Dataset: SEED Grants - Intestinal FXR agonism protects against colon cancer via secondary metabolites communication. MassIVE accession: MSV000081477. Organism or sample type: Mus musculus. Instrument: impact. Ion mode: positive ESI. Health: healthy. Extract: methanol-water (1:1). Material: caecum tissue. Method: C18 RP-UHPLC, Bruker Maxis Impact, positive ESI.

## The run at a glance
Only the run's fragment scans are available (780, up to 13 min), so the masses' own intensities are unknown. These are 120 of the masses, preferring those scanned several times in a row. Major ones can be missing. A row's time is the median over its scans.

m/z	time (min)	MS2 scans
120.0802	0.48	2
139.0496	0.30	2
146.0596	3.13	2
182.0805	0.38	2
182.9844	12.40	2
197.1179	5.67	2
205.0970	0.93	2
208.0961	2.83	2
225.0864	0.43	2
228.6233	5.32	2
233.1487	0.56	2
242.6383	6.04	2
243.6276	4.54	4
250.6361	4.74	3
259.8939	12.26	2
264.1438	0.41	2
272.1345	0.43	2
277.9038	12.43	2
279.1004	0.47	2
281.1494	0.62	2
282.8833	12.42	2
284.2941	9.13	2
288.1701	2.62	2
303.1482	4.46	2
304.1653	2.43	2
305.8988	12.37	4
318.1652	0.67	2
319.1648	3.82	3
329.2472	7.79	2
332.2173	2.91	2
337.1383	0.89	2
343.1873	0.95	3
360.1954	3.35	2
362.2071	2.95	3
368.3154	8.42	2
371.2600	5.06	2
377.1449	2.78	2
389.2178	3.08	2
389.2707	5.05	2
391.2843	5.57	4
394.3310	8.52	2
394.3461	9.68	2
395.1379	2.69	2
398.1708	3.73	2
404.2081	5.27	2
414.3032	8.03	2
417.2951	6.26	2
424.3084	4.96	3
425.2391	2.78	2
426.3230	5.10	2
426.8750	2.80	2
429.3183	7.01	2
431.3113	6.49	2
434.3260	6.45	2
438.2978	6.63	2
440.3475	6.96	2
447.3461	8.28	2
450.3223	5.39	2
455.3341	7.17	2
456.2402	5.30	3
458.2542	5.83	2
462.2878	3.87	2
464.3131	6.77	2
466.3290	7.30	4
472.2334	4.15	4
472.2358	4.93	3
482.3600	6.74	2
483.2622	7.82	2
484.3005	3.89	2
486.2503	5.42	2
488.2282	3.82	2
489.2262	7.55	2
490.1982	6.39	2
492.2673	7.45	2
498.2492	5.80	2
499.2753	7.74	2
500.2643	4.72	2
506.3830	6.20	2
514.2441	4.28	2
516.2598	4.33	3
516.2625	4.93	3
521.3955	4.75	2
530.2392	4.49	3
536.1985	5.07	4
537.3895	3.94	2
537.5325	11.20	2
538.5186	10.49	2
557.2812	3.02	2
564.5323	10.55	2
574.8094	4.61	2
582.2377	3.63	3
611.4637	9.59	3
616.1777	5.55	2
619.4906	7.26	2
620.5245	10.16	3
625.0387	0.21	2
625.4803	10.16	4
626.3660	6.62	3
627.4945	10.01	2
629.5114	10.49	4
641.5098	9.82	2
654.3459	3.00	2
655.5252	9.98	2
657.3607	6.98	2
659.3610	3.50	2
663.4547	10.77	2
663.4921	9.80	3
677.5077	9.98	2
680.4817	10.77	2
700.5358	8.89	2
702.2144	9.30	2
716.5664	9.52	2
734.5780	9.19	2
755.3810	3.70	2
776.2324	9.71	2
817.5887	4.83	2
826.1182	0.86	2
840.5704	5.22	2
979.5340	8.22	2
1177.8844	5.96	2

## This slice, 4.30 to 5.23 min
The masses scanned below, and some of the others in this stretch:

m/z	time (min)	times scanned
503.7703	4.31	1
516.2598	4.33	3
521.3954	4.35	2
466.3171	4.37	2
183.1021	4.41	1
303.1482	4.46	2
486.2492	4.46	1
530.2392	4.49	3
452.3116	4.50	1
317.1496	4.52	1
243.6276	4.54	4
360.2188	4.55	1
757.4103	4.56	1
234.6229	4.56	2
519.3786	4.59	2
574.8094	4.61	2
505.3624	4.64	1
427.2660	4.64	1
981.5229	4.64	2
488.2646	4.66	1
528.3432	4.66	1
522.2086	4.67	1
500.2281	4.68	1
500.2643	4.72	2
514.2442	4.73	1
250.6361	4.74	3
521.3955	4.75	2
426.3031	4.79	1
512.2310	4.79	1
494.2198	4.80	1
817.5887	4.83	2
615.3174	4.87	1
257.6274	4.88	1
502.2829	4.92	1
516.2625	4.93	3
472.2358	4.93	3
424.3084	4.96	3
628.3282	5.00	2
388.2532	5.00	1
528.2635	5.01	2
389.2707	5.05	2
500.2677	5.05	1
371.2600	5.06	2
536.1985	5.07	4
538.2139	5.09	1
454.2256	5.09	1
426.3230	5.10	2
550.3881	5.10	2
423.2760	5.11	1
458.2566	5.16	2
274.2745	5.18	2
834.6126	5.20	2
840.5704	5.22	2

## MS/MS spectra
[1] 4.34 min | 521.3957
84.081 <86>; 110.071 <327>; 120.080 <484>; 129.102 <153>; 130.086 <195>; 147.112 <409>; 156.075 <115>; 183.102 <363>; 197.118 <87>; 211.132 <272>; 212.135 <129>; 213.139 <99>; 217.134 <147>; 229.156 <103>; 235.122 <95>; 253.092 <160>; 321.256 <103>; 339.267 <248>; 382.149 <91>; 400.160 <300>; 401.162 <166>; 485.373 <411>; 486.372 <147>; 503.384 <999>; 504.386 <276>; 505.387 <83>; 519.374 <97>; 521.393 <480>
[M+H]+ of C30H52N2O5; probably Lys-CDCA, CC(CCC(=O)NC(CCCCN)C(=O)O)C1CCC2C3C(O)CC4CC(O)CCC4(C)C3CCC12C or a near isomer. Class: Steroids and steroid derivatives.
Assigned peaks:
- 521.393 = precursor
- 503.384 = C30H51N2O4+ loss of H2O
- 485.373 = C30H49N2O3+ loss of 2 H2O
- 253.092 = C12H15NO5+•
- 235.122 = C16H15N2+
- 217.134 = C13H17N2O+
- 211.132 = C12H19O3+
- 183.102 = C10H15O3+
- 147.112 = C6H15N2O2+
- 130.086 = C6H12NO2+
- 129.102 = C6H13N2O+
- 120.080 = C8H10N+
- 84.081 = C5H10N+

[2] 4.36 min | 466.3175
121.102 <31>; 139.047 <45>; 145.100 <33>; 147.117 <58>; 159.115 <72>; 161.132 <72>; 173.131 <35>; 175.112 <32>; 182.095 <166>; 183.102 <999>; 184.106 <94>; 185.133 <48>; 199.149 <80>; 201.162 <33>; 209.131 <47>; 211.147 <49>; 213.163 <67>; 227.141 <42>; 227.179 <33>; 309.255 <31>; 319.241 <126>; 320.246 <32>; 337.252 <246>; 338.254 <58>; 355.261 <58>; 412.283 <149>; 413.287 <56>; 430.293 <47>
[M+H]+ of C26H43NO6; probably glycohyocholic acid, CC(CCC(=O)NCC(=O)O)C1CCC2C3C(O)C(O)C4CC(O)CCC4(C)C3CCC12C or a near isomer. Class: Steroids and steroid derivatives.
Candidates for C26H43NO6 [M+H]+, with the chance of each:
- glycohyocholic acid, CC(CCC(=O)NCC(=O)O)C1CCC2C3C(O)C(O)C4CC(O)CCC4(C)C3CCC12C (18%)
- CC(CCC(=O)NCC(=O)O)C1CCC2C3(O)CCC4CC(O)CCC4(C)C3CC(O)C12C (4%)
- something else (78%)
Assigned peaks:
- 430.293 = C26H40NO4+ loss of 2 H2O
- 412.283 = C26H38NO3+ loss of 3 H2O
- 355.261 = C24H35O2+
- 337.252 = C24H33O+
- 319.241 = C24H31+
- 227.141 = C16H19O+
- 213.163 = C16H21+
- 211.147 = C16H19+
- 209.131 = C16H17+
- 185.133 = C14H17+
- 183.102 = C10H15O3+
- 182.095 = C13H12N+
- 161.132 = C12H17+
- 159.115 = C12H15+
- 147.117 = C11H15+

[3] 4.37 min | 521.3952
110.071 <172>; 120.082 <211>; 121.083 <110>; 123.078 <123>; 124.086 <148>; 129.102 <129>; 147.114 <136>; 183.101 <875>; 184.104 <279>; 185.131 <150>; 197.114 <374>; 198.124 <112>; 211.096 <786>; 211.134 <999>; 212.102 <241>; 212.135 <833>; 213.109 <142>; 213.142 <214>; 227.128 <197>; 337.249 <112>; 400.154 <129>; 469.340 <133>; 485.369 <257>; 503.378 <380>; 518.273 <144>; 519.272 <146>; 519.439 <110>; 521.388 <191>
Best ion formula, uncertain: C30H53N2O5+.
Candidates for C30H52N2O5 [M+H]+, with the chance of each:
- CC(CCC(=O)NCCCCCC(=O)NO)C1CCC2C3C(O)CC4CC(O)CCC4(C)C3CCC12C (7%)
- CCCNC(=O)CCNC(=O)CCC(C)C1CCC2C3C(O)CC4CC(O)CCC4(C)C3CC(O)C12C (6%)
- CC(CCC(=O)NCCCCC(N)C(=O)O)C1CCC2C3CC(O)C4CC(O)CCC4(C)C3CCC12C (in silico) (3%)
- something else (84%)
Assigned peaks:
- 521.388 = precursor
- 485.369 = C30H49N2O3+ loss of 2 H2O
- 469.340 = C29H45N2O3+
- 337.249 = C19H33N2O3+
- 227.128 = C12H19O4+
- 212.102 = C11H16O4+•
- 211.134 = C15H17N+•
- 211.096 = C11H15O4+
- 185.131 = C14H17+
- 183.101 = C10H15O3+
- 129.102 = C6H13N2O+

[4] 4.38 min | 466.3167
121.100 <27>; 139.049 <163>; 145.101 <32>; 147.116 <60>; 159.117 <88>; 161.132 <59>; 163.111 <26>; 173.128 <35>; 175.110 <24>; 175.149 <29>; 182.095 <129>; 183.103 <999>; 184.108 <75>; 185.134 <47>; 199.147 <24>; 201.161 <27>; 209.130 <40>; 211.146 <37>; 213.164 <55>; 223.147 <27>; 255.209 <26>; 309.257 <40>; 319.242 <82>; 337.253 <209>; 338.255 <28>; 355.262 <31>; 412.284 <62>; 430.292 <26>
[M+H]+ of C26H43NO6; probably glycohyocholic acid, CC(CCC(=O)NCC(=O)O)C1CCC2C3C(O)C(O)C4CC(O)CCC4(C)C3CCC12C or a near isomer. Class: Steroids and steroid derivatives.
Candidates for C26H43NO6 [M+H]+, with the chance of each:
- glycohyocholic acid, CC(CCC(=O)NCC(=O)O)C1CCC2C3C(O)C(O)C4CC(O)CCC4(C)C3CCC12C (18%)
- CC(CCC(=O)NCC(=O)O)C1CCC2C3(O)CCC4CC(O)CCC4(C)C3CC(O)C12C (4%)
- something else (78%)
Assigned peaks:
- 412.284 = C26H38NO3+ loss of 3 H2O
- 337.253 = C24H33O+
- 319.242 = C24H31+
- 309.257 = C23H33+
- 213.164 = C16H21+
- 183.103 = C13H13N+•
- 182.095 = C13H12N+
- 161.132 = C12H17+
- 159.117 = C12H15+
- 147.116 = C11H15+

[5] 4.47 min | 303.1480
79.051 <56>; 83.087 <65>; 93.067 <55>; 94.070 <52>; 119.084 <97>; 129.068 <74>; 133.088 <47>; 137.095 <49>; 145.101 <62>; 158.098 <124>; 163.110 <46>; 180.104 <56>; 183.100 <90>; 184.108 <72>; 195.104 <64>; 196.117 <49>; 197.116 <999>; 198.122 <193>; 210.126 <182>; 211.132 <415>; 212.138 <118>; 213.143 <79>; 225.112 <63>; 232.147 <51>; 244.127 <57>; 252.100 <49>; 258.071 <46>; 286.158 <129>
Fragments with one fitting formula: 145.101 C11H13+. Tentative formulas, best first: C12H23N4O3S+, score 0.22.

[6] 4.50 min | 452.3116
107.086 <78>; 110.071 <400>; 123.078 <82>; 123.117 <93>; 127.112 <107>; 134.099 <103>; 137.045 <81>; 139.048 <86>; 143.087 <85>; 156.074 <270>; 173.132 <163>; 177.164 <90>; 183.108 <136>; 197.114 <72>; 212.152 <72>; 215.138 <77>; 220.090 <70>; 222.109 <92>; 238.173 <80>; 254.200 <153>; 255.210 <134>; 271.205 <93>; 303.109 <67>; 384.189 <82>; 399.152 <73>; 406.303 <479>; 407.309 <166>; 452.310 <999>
Likely formula C24H41N3O5 ([M+H]+, ion C24H42N3O5+). A better scan would help confirm this.
Candidates for C24H41N3O5 [M+H]+, with the chance of each:
- O=C(O)CCCCCCCCCCCCCCCCC(=O)NC(Cc1cnc[nH]1)C(=O)O (in silico) (17%)
- something else (83%)
Assigned peaks:
- 452.310 = precursor
- 406.303 = C23H40N3O3+ loss of CH2O2
- 271.205 = C19H27O+
- 255.210 = C19H27+
- 222.109 = C7H16N3O5+
- 215.138 = C10H19N2O3+
- 197.114 = C9H15N3O2+•
- 177.164 = C13H21+
- 173.132 = C13H17+
- 127.112 = C8H15O+
- 123.117 = C9H15+
- 123.078 = C6H9N3+•
- 110.071 = C5H8N3+

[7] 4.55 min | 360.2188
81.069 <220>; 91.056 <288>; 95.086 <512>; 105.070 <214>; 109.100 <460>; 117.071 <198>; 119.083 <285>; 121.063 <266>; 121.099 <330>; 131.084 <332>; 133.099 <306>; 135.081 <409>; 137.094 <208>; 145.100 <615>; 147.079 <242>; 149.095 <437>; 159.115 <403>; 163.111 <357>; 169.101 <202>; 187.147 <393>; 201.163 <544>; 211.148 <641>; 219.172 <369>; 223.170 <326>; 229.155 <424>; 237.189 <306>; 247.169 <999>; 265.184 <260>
Best ion formula, uncertain: C18H34NO4S+.
Assigned peaks:
- 265.184 = C13H29O3S+ loss of C5H5NO
- 247.169 = C16H23O2+
- 223.170 = C14H23O2+
- 219.172 = C15H23O+
- 211.148 = C16H19+
- 201.163 = C15H21+
- 187.147 = C14H19+
- 169.101 = C13H13+
- 163.111 = C11H15O+
- 159.115 = C12H15+
- 147.079 = C10H11O+
- 145.100 = C11H13+
- 109.100 = C8H13+
- 105.070 = C8H9+
- 95.086 = C7H11+
- 81.069 = C6H9+

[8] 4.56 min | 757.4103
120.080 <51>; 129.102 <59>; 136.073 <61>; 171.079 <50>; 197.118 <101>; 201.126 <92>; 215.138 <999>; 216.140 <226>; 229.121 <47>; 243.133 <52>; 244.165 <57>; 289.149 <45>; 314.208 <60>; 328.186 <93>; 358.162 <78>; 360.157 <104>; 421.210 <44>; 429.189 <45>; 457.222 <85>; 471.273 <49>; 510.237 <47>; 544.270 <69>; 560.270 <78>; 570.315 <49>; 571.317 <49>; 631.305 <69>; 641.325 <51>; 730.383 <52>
Fragments with one fitting formula: 129.102 C6H13N2O+, 120.080 C8H10N+.

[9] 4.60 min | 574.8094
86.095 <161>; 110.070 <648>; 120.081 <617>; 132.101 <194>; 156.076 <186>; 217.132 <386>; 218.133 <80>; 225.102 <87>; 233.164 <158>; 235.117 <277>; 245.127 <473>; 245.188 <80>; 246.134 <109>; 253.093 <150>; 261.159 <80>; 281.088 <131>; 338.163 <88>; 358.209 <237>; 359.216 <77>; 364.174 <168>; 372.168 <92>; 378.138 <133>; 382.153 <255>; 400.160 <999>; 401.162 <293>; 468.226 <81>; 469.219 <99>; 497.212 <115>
Fragments with one fitting formula: 120.081 C8H10N+, 110.070 C5H8N3+, 86.095 C5H12N+. Often a marker: 120.081 (phenylalanine immonium), 110.070 (histidine immonium), 86.095 (leucine or isoleucine immonium); isomers are possible.

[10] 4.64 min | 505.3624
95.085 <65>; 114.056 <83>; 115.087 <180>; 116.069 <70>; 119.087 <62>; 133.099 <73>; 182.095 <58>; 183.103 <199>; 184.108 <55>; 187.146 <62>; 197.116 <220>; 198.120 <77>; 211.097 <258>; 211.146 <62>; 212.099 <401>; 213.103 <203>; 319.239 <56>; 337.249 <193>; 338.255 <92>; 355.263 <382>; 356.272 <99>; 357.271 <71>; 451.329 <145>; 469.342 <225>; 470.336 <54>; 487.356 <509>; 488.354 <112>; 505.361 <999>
Best ion formula, uncertain: C29H49N2O5+.
Assigned peaks:
- 505.361 = precursor
- 469.342 = C29H45N2O3+ loss of 2 H2O
- 451.329 = C29H43N2O2+ loss of 3 H2O
- 357.271 = C19H37N2O4+
- 355.263 = C24H35O2+
- 337.249 = C19H33N2O3+
- 319.239 = C19H31N2O2+
- 211.097 = C11H15O4+
- 197.116 = C11H17O3+
- 187.146 = C14H19+
- 183.103 = C13H13N+•
- 182.095 = C13H12N+
- 116.069 = C5H10NO2+
- 115.087 = C5H11N2O+
- 95.085 = C7H11+

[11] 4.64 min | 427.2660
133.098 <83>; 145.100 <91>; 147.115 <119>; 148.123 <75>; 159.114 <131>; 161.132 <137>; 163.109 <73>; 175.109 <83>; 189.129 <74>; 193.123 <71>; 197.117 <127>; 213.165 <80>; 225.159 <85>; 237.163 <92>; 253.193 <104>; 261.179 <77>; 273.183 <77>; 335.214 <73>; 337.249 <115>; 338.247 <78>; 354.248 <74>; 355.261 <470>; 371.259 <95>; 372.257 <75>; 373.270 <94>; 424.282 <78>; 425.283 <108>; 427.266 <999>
Fragments with one fitting formula: 161.132 C12H17+, 145.100 C11H13+.

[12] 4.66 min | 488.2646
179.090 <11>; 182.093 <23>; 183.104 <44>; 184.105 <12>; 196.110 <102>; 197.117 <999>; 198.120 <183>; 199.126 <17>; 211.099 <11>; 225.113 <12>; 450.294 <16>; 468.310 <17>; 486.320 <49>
Best ion formula, uncertain: C27H38NO7+. A better scan would help confirm this.
Assigned peaks:
- 197.117 = C11H17O3+
- 196.110 = C14H14N+

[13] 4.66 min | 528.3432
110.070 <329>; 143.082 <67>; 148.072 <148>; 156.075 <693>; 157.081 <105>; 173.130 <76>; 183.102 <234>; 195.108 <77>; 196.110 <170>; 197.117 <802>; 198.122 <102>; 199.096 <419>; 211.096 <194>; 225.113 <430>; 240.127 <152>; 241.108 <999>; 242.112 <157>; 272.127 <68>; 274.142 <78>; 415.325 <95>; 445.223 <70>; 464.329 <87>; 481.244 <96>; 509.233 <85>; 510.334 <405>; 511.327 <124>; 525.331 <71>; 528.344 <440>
The ion is C30H46N3O5+. A better scan would help confirm this.
Candidates, with the chance of each:
- CC(CCC(=O)NC(Cc1cnc[nH]1)C(=O)O)C1CCC2C3C(=O)CC4CC(O)CCC4(C)C3CCC12C as [M+H]+ (12%)
- CC(CCC(=O)NC(Cc1cnc[nH]1)C(=O)O)C1CCC2C3C(O)CC4CC(=O)CCC4(C)C3CCC12C as [M+H]+ (in silico) (3%)
- His-CA, CC(CCC(=O)NC(Cc1cnc[nH]1)C(=O)O)C1CCC2C3C(O)CC4CC(O)CCC4(C)C3CC(O)C12C as [M+H-H2O]+ (3%)
- something else (82%)
Assigned peaks:
- 528.344 = precursor
- 510.334 = C30H44N3O4+ loss of H2O
- 274.142 = C16H20NO3+
- 272.127 = C16H18NO3+
- 241.108 = C12H17O5+
- 225.113 = C12H17O4+
- 211.096 = C11H15O4+
- 199.096 = C10H15O4+
- 197.117 = C11H17O3+
- 196.110 = C11H16O3+•
- 110.070 = C5H8N3+

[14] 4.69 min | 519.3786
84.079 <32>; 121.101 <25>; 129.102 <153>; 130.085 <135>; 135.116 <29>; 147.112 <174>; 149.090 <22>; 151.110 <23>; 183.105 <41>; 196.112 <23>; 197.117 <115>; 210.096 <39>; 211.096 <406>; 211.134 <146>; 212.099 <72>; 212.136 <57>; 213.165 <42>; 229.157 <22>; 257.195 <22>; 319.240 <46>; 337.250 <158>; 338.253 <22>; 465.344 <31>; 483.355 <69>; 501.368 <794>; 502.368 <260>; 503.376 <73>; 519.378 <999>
Likely formula C30H50N2O5 ([M+H]+, ion C30H51N2O5+). Class: Steroids and steroid derivatives.
Candidates, with the chance of each:
- CC(CCC(=O)NC(CCCCN)C(=O)O)C1CCC2C3CCC4CC(=O)CCC4(C)C3CC(O)C12C as [M+H]+ (in silico) (15%)
- Lys-CA, CC(CCC(=O)NC(CCCCN)C(=O)O)C1CCC2C3C(O)CC4CC(O)CCC4(C)C3CC(O)C12C as [M+H-H2O]+ (3%)
- CC(CCC(=O)NC(CCCCN)C(=O)O)C1CCC2C3C(O)CC4CC(=O)CCC4(C)C3CCC12C as [M+H]+ (in silico) (3%)
- something else (79%)
Assigned peaks:
- 519.378 = precursor
- 501.368 = C30H49N2O4+ loss of H2O
- 483.355 = C30H47N2O3+ loss of 2 H2O
- 211.134 = C15H17N+•
- 211.096 = C11H15O4+
- 197.117 = C11H17O3+
- 147.112 = C6H15N2O2+
- 130.085 = C6H12NO2+
- 129.102 = C6H13N2O+

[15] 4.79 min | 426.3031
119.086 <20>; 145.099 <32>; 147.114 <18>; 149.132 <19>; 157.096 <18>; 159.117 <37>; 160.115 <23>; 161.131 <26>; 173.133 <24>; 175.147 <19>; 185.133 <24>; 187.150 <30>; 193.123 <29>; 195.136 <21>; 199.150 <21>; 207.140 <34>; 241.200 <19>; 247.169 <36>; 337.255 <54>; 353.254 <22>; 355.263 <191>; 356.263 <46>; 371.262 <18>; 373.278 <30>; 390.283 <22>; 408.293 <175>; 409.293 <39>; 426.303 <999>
Neutral losses: H2O to 408.293. Tentative formulas, best first: C24H44NO3S+, score 0.70. The first would be C24H43NO3S as [M+H]+. Under C24H44NO3S+: assigned product ions: 408.293 C24H42NO2S+, 390.283 C24H40NOS+, 355.263 C21H39O2S+, 337.255 C21H37OS+, 247.169 C16H23O2+, 207.140 C10H23O2S+, 199.150 C12H23S+, 187.150 C11H23S+, 185.133 C14H17+, 175.147 C13H19+, 173.133 C13H17+, 160.115 C8H18NS+, 159.117 C12H15+, 149.132 C11H17+, 119.086 C9H11+.

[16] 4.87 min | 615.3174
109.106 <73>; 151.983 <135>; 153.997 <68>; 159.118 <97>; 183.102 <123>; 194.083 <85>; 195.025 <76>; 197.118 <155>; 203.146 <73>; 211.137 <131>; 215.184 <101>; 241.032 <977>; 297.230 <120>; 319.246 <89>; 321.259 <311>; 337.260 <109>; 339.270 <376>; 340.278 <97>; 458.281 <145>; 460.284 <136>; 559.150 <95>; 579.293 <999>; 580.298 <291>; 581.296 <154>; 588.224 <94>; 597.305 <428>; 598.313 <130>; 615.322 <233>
Likely formula C30H50N2O7S2 ([M+H]+, ion C30H51N2O7S2+). Class: Steroids and steroid derivatives.
Candidates for C30H50N2O7S2 [M+H]+, with the chance of each:
- CC(CCC(=O)NC(CSSCC(N)C(=O)O)C(=O)O)C1CCC2C3CCC4CC(O)CCC4(C)C3CC(O)C12C (in silico) (23%)
- something else (77%)
Assigned peaks:
- 579.293 = C30H47N2O5S2+ loss of 2 H2O
- 339.270 = C21H39OS+
- 337.260 = C20H35NO3+•
- 321.259 = C21H37S+
- 297.230 = C20H29N2+
- 203.146 = C11H23OS+
- 197.118 = C11H17O3+
- 194.083 = C7H16NO3S+
- 183.102 = C10H15O3+
- 153.997 = C2H4NO7+

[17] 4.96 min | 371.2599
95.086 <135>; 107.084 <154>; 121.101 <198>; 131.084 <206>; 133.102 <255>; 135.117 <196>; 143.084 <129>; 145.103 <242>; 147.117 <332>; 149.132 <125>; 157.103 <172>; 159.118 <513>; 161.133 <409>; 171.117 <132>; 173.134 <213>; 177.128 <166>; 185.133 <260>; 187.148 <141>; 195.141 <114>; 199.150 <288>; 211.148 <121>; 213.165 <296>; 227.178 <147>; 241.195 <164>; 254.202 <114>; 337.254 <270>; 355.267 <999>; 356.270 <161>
Best ion formula, uncertain: C24H35O3+. A better scan would help confirm this.

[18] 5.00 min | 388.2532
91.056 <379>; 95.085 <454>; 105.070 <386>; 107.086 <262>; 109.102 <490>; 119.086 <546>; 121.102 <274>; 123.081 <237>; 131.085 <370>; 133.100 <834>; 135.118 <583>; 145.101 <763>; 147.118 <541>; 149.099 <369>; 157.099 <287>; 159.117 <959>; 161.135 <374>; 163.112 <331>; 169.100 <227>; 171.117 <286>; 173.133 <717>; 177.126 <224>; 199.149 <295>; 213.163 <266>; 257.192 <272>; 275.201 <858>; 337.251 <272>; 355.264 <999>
Fragments with one fitting formula: 173.133 C13H17+, 171.117 C13H15+, 169.100 C13H13+, 163.112 C11H15O+, 159.117 C12H15+, 145.101 C11H13+, 133.100 C10H13+, 131.085 C10H11+, 123.081 C8H11O+, 121.102 C9H13+, 119.086 C9H11+, 105.070 C8H9+, 95.085 C7H11+.

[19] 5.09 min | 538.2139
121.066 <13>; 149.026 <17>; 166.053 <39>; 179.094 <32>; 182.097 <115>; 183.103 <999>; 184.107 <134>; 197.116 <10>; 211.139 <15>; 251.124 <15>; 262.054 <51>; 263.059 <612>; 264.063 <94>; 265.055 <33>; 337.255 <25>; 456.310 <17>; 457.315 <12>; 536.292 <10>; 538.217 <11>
Tentative formulas, best first: C27H37KN3O4S+, score 0.57. The first would be C27H37N3O4S as [M+K]+. Under C27H37KN3O4S+: assigned product ions: 262.054 C13H12NO3S+, 182.097 C13H12N+.

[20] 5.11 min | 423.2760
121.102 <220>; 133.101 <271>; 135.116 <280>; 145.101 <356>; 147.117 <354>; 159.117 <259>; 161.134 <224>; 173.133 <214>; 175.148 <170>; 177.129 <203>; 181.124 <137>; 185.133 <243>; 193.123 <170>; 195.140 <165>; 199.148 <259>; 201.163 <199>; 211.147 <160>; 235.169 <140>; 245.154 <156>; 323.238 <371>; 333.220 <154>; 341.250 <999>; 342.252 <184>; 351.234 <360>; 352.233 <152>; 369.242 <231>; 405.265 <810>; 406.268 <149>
The ion is C24H39O6+. A better scan would help confirm this.

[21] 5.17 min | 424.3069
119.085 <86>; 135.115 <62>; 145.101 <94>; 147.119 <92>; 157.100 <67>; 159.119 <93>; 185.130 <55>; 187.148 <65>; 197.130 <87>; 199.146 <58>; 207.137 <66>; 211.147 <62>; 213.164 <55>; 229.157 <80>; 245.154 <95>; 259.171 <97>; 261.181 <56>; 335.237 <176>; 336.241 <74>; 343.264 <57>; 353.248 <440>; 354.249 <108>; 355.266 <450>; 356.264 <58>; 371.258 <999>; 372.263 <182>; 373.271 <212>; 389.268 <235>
Tentatively 3-alpha-7-beta-12-keto, CC(CCC(=O)O)C1CCC2C3C(O)CC4CC(O)CCC4(C)C3CC(=O)C12C or a related isomer (C24H38O5, [M+NH4]+). Class: Steroids and steroid derivatives.
Candidates for C24H38O5 [M+NH4]+, with the chance of each:
- 3-alpha-7-beta-12-keto, CC(CCC(=O)O)C1CCC2C3C(O)CC4CC(O)CCC4(C)C3CC(=O)C12C (41%)
- 6alpha,7alpha-Dihydroxy-3-oxo-5beta-cholan-24-oic Acid, CC(CCC(=O)O)C1CCC2C3C(O)C(O)C4CC(=O)CCC4(C)C3CCC12C (11%)
- 6beta,12alpha-Dihydroxy-3-oxo-5beta-cholan-24-oic Acid, CC(CCC(=O)O)C1CCC2C3CC(O)C4CC(=O)CCC4(C)C3CC(O)C12C (5%)
- CC(CCC(=O)O)C1CCC2C3CCC4CC(O)CC(=O)C4(C)C3CC(O)C12C (4%)
- CC(CCC(=O)O)C1CCC2C3OC(=O)CC4CC(O)CCC4(C)C3CCC12C (3%)
- something else (36%)
Assigned peaks:
- 389.268 = C24H37O4+ loss of H2O + NH3
- 371.258 = C24H35O3+ loss of 2 H2O + NH3
- 353.248 = C24H33O2+
- 343.264 = C23H35O2+
- 335.237 = C24H31O+
- 229.157 = C16H21O+
- 213.164 = C16H21+
- 211.147 = C16H19+
- 207.137 = C13H19O2+
- 199.146 = C15H19+
- 187.148 = C14H19+
- 157.100 = C12H13+
- 145.101 = C11H13+
- 119.085 = C9H11+

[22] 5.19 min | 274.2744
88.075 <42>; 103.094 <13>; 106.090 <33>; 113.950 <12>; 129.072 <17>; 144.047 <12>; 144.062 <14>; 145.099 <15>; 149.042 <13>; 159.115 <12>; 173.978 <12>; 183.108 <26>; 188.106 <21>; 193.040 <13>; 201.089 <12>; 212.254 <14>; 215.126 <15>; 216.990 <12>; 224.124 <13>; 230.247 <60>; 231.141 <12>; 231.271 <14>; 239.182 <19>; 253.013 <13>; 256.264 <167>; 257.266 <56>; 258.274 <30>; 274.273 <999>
The ion is C16H36NO2+.

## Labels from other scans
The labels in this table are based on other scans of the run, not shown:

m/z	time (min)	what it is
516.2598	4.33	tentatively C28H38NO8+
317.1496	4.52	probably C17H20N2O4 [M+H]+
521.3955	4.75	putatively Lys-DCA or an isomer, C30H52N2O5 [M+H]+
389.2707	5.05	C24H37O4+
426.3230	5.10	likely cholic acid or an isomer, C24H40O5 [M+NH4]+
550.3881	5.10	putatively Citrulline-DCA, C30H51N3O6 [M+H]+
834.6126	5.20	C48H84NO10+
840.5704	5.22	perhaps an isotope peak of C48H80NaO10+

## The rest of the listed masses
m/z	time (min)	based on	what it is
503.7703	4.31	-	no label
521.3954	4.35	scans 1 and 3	likely Lys-CDCA or an isomer, C30H52N2O5 [M+H]+
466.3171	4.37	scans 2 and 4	likely glycohyocholic acid or an isomer, C26H43NO6 [M+H]+
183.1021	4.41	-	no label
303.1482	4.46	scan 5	no label
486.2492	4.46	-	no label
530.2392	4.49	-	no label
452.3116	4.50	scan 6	probably C24H41N3O5 [M+H]+
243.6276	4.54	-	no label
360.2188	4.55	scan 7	tentatively C18H34NO4S+
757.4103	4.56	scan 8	no label
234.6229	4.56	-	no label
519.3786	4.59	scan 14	probably C30H50N2O5 [M+H]+
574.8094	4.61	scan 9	no label
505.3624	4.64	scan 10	tentatively C29H49N2O5+
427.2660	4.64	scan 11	no label
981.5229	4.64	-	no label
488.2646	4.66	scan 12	tentatively C27H38NO7+
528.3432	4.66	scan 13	probably C30H46N3O5+
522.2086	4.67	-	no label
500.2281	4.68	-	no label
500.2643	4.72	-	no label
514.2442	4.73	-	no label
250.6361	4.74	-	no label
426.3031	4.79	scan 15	no label
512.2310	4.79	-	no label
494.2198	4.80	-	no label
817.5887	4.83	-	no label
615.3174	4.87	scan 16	probably C30H50N2O7S2 [M+H]+
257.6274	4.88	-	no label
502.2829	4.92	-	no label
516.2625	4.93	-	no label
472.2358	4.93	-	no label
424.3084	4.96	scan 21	tentatively 3-alpha-7-beta-12-keto or an isomer, C24H38O5 [M+NH4]+
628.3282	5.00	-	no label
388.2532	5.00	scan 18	no label
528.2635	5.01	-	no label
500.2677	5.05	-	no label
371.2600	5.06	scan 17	tentatively C24H35O3+
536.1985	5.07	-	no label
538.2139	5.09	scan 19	no label
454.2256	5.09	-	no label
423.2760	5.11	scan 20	probably C24H39O6+
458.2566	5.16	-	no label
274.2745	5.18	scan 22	probably C16H36NO2+